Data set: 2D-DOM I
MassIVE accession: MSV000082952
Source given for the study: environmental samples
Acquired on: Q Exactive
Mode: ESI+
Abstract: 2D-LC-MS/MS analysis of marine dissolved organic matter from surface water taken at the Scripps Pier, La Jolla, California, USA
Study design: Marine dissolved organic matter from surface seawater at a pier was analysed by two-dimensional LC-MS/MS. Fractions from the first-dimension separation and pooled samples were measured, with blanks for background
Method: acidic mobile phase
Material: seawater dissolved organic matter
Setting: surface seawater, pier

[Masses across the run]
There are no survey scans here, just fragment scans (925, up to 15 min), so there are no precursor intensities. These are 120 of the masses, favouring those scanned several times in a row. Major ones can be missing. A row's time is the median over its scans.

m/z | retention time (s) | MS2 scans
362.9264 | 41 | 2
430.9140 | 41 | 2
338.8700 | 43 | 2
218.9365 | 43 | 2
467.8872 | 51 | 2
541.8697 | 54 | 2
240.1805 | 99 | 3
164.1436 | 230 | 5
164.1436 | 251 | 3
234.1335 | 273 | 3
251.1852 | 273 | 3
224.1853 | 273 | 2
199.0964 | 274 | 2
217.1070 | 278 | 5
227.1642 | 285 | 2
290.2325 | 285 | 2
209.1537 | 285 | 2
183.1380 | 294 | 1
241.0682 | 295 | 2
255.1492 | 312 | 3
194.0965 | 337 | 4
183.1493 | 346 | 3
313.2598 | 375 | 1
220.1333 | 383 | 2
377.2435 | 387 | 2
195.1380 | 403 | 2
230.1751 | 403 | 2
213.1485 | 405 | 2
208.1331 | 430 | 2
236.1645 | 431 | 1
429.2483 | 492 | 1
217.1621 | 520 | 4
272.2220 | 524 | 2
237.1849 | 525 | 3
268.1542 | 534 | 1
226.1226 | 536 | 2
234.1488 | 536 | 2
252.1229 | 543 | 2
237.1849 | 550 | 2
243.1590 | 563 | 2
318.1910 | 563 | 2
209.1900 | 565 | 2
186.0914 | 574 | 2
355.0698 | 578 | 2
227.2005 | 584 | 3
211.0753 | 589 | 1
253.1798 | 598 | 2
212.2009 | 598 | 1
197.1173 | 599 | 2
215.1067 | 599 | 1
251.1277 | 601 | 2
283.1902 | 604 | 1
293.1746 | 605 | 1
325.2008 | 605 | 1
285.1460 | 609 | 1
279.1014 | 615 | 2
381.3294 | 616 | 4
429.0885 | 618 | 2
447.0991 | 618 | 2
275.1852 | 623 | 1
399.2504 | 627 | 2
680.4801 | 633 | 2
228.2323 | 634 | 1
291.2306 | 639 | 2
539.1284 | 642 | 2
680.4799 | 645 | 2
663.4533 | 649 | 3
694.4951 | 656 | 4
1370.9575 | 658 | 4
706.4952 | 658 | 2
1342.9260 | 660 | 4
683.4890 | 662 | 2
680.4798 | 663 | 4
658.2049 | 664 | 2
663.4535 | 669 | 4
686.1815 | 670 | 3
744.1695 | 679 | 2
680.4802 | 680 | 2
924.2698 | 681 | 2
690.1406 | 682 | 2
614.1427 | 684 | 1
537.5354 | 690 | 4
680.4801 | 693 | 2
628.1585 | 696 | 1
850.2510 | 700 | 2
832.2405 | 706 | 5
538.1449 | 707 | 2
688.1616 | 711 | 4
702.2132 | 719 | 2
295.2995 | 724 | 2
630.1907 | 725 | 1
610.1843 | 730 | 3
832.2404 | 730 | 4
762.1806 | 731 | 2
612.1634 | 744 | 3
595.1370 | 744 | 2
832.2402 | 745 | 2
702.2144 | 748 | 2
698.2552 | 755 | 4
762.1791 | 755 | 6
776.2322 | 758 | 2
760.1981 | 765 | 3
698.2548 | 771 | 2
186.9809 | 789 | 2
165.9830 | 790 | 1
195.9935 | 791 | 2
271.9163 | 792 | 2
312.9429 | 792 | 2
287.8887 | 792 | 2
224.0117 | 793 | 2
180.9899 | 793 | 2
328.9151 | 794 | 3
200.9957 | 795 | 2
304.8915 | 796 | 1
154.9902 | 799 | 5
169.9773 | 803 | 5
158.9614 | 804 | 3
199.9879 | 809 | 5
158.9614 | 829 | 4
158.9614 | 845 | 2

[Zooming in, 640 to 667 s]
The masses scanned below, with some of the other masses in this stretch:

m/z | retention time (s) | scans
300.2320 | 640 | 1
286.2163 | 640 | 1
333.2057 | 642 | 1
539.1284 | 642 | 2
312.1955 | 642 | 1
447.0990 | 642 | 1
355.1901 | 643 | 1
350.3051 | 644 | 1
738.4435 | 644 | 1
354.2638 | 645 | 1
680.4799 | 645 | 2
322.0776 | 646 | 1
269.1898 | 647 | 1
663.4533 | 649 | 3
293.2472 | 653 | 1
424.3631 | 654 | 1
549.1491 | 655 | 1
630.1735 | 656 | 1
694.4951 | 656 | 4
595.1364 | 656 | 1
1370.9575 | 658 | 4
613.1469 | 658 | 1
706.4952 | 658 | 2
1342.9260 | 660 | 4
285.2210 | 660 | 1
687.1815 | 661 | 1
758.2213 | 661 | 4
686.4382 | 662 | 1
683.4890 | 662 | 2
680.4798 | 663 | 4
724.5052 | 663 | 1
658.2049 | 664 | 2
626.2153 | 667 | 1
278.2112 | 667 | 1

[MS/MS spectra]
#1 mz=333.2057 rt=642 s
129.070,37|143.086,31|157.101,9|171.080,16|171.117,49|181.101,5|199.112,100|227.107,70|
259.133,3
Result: Ion formula C20H29O4+; adduct and structure open.
Fragment ions:
  199.112 C14H15O+
  181.101 C14H13+
  171.117 C13H15+
  171.080 C12H11O+
  157.101 C12H13+
  143.086 C11H11+
  129.070 C10H9+

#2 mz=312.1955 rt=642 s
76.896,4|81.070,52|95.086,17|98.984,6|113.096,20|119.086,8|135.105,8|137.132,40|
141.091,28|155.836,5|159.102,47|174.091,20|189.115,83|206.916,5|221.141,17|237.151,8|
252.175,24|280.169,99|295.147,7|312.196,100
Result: Ion formula probably C20H26NO2+.
Fragment ions:
  312.196 C20H26NO2+ (precursor)
  280.169 C19H22NO+
  252.175 C18H22N+
  221.141 C13H19NO2+•
  189.115 C12H15NO+•
  174.091 C11H12NO+
  141.091 C8H13O2+
  137.132 C10H17+
  119.086 C9H11+
  113.096 C7H13O+
  95.086 C7H11+
  81.070 C6H9+

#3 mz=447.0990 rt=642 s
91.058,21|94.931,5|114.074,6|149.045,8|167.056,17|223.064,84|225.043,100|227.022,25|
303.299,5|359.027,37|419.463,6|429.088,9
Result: Likely siloxane background ion.

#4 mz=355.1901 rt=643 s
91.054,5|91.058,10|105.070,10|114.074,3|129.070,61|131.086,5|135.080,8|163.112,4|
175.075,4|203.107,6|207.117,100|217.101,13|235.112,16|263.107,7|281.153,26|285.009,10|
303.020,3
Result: Ion C22H27O4+, likely [M+H]+ of C22H26O4; structure open.
Chance of each structure for C22H26O4 [M+H]+:
  0.10 CCOC(=O)C(CCC(C(=O)OCC)c1ccccc1)c1ccccc1 (in silico)
  0.90 not listed
Fragment ions:
  281.153 C19H21O2+
  235.112 C17H15O+
  207.117 C16H15+
  203.107 C13H15O2+
  175.075 C11H11O2+
  135.080 C9H11O+
  131.086 C10H11+
  129.070 C10H9+
  105.070 C8H9+
  91.054 C7H7+

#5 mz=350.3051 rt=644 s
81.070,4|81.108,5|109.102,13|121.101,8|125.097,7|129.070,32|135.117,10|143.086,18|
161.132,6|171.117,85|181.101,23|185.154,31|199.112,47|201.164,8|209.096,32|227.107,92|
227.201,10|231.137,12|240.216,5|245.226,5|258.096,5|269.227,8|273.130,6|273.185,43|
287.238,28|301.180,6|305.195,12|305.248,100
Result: Ion formula probably C22H40NO2+.
Fragment ions:
  305.248 C20H33O2+
  269.227 C20H29+
  245.226 C18H29+
  227.201 C14H27O2+
  185.154 C11H21O2+
  171.117 C13H15+
  161.132 C12H17+
  143.086 C11H11+
  135.117 C10H15+
  129.070 C10H9+
  125.097 C8H13O+
  121.101 C9H13+
  109.102 C8H13+
  81.070 C6H9+

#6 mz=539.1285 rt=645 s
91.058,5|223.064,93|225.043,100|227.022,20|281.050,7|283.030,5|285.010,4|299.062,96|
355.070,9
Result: Likely siloxane background ion.

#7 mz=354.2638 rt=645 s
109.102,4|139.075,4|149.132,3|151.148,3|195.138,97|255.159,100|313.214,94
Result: Ion C20H36NO4+, likely [M+NH4]+ of C20H32O4; structure open.
Fragment ions:
  255.159 C14H23O4+
  195.138 C12H19O2+
  109.102 C8H13+

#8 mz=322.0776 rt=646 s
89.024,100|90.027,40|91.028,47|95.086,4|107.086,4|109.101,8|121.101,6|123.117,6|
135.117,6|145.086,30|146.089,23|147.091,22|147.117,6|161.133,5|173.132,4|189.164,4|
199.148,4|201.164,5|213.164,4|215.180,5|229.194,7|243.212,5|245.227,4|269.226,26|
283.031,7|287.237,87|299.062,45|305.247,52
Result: Likely siloxane background ion. This scan alone may not settle the call.

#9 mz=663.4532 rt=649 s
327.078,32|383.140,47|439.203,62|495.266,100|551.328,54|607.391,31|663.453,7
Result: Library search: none. Tentative formulas, best first: C42H64O4P+, score 0.68; C44H59N2O3+, score 0.09. The first would be C42H63O4P as [M+H]+. Under C42H64O4P+: fragments: 607.391 C38H56O4P+, 551.328 C34H48O4P+, 495.266 C30H40O4P+, 439.203 C26H32O4P+, 383.140 C22H24O4P+, 327.078 C18H16O4P+. Losses from the precursor: C4H8 to 607.391.

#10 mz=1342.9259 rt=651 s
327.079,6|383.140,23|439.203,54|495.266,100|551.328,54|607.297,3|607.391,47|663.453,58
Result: Ion formula C84H130NO8P2+; adduct and structure open. Another ion of the same compound would help confirm this.

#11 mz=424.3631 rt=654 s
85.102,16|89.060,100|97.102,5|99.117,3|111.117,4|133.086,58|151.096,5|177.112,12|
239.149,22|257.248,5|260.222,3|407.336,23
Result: [M+NH4]+ of C22H46O6; probably Laureth-5, CCCCCCCCCCCCOCCOCCOCCOCCOCCO or a near isomer.
Fragment ions:
  239.149 C10H23O6+
  151.096 C6H15O4+
  111.117 C8H15+
  97.102 C7H13+
  85.102 C6H13+

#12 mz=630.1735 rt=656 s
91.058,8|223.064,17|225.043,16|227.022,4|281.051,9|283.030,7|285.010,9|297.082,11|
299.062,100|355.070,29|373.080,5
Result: Likely siloxane background ion.

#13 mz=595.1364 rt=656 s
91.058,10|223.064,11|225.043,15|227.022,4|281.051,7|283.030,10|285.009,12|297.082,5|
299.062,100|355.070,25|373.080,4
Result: Likely siloxane background ion.

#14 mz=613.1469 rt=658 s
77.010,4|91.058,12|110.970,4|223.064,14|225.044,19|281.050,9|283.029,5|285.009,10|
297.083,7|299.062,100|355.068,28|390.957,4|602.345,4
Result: Likely siloxane background ion.

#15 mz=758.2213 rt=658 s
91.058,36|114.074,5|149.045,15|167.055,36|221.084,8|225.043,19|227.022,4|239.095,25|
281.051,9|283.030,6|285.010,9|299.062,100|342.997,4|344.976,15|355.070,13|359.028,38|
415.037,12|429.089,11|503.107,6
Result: Likely siloxane background ion.

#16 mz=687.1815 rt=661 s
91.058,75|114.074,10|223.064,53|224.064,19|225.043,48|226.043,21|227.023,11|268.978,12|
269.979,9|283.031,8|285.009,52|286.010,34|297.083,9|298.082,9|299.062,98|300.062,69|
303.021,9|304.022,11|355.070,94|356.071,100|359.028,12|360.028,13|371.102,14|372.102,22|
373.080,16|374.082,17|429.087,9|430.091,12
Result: Likely siloxane background ion.

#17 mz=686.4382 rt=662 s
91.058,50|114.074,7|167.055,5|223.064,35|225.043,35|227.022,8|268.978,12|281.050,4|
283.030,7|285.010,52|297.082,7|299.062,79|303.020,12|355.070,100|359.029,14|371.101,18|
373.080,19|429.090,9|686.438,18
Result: Likely siloxane background ion.

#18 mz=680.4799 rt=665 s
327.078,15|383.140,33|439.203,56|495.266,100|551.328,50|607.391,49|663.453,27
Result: [M+NH4]+ of C42H63O4P, probably Tris(2,4-di-tert-butylphenyl)phosphate, CC(C)(C)c1ccc(OP(=O)(Oc2ccc(C(C)(C)C)cc2C(C)(C)C)Oc2ccc(C(C)(C)C)cc2C(C)(C)C)c(C(C)(C)C)c1. Class: Organic phosphoric acids and derivatives.
Chance of each structure for C42H63O4P [M+NH4]+:
  0.84 Tris(2,4-di-tert-butylphenyl)phosphate, CC(C)(C)c1ccc(OP(=O)(Oc2ccc(C(C)(C)C)cc2C(C)(C)C)Oc2ccc(C(C)(C)C)cc2C(C)(C)C)c(C(C)(C)C)c1
  0.16 not listed
Fragment ions:
  663.453 C42H64O4P+
  607.391 C38H56O4P+
  551.328 C34H48O4P+
  495.266 C30H40O4P+
  439.203 C26H32O4P+
  383.140 C22H24O4P+
  327.078 C18H16O4P+

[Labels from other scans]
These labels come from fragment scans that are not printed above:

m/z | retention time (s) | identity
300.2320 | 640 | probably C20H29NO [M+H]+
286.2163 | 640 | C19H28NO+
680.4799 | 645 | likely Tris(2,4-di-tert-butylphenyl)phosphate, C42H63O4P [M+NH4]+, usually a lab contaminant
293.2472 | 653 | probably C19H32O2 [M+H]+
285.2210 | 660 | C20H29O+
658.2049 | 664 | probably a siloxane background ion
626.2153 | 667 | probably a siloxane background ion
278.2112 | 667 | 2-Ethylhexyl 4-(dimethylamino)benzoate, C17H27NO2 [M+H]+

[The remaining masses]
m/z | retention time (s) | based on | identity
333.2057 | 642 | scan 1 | C20H29O4+
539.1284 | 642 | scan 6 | probably a siloxane background ion
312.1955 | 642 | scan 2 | tentatively C20H26NO2+
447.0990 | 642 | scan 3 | probably a siloxane background ion
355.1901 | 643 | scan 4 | probably C22H26O4 [M+H]+
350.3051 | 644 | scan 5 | tentatively C22H40NO2+
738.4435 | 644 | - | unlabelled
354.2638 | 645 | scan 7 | probably C20H32O4 [M+NH4]+
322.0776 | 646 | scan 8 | probably a siloxane background ion
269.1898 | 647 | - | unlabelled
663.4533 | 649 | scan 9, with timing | probably [M+H]+ of the molecule that gives 680.4799 (likely Tris(2,4-di-tert-butylphenyl)phosphate), usually a lab contaminant
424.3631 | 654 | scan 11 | likely Laureth-5 or an isomer, C22H46O6 [M+NH4]+, usually a lab contaminant
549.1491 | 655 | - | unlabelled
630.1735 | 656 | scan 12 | probably a siloxane background ion
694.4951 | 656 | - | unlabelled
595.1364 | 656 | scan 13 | probably a siloxane background ion
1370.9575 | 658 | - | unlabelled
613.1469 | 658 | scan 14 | probably a siloxane background ion
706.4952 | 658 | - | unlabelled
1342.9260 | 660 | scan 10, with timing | probably [2M+NH4]+ of the molecule that gives 680.4798 (likely Tris(2,4-di-tert-butylphenyl)phosphate), usually a lab contaminant
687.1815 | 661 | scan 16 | probably a siloxane background ion
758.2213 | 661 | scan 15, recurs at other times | probably a siloxane background ion (perhaps background, or a peak's tail)
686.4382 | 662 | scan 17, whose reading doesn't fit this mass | unlabelled
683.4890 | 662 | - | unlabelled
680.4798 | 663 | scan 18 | likely Tris(2,4-di-tert-butylphenyl)phosphate, C42H63O4P [M+NH4]+, usually a lab contaminant
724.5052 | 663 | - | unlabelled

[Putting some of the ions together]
- At 645 s, 2 masses probably come from one molecule, likely Tris(2,4-di-tert-butylphenyl)phosphate (C42H63O4P), usually a lab contaminant: 680.4799 [M+NH4]+ and 663.4533 [M+H]+.
- At 663 s, 2 masses probably come from one molecule, likely Tris(2,4-di-tert-butylphenyl)phosphate (C42H63O4P), usually a lab contaminant: 680.4798 [M+NH4]+ and 1342.9260 [2M+NH4]+.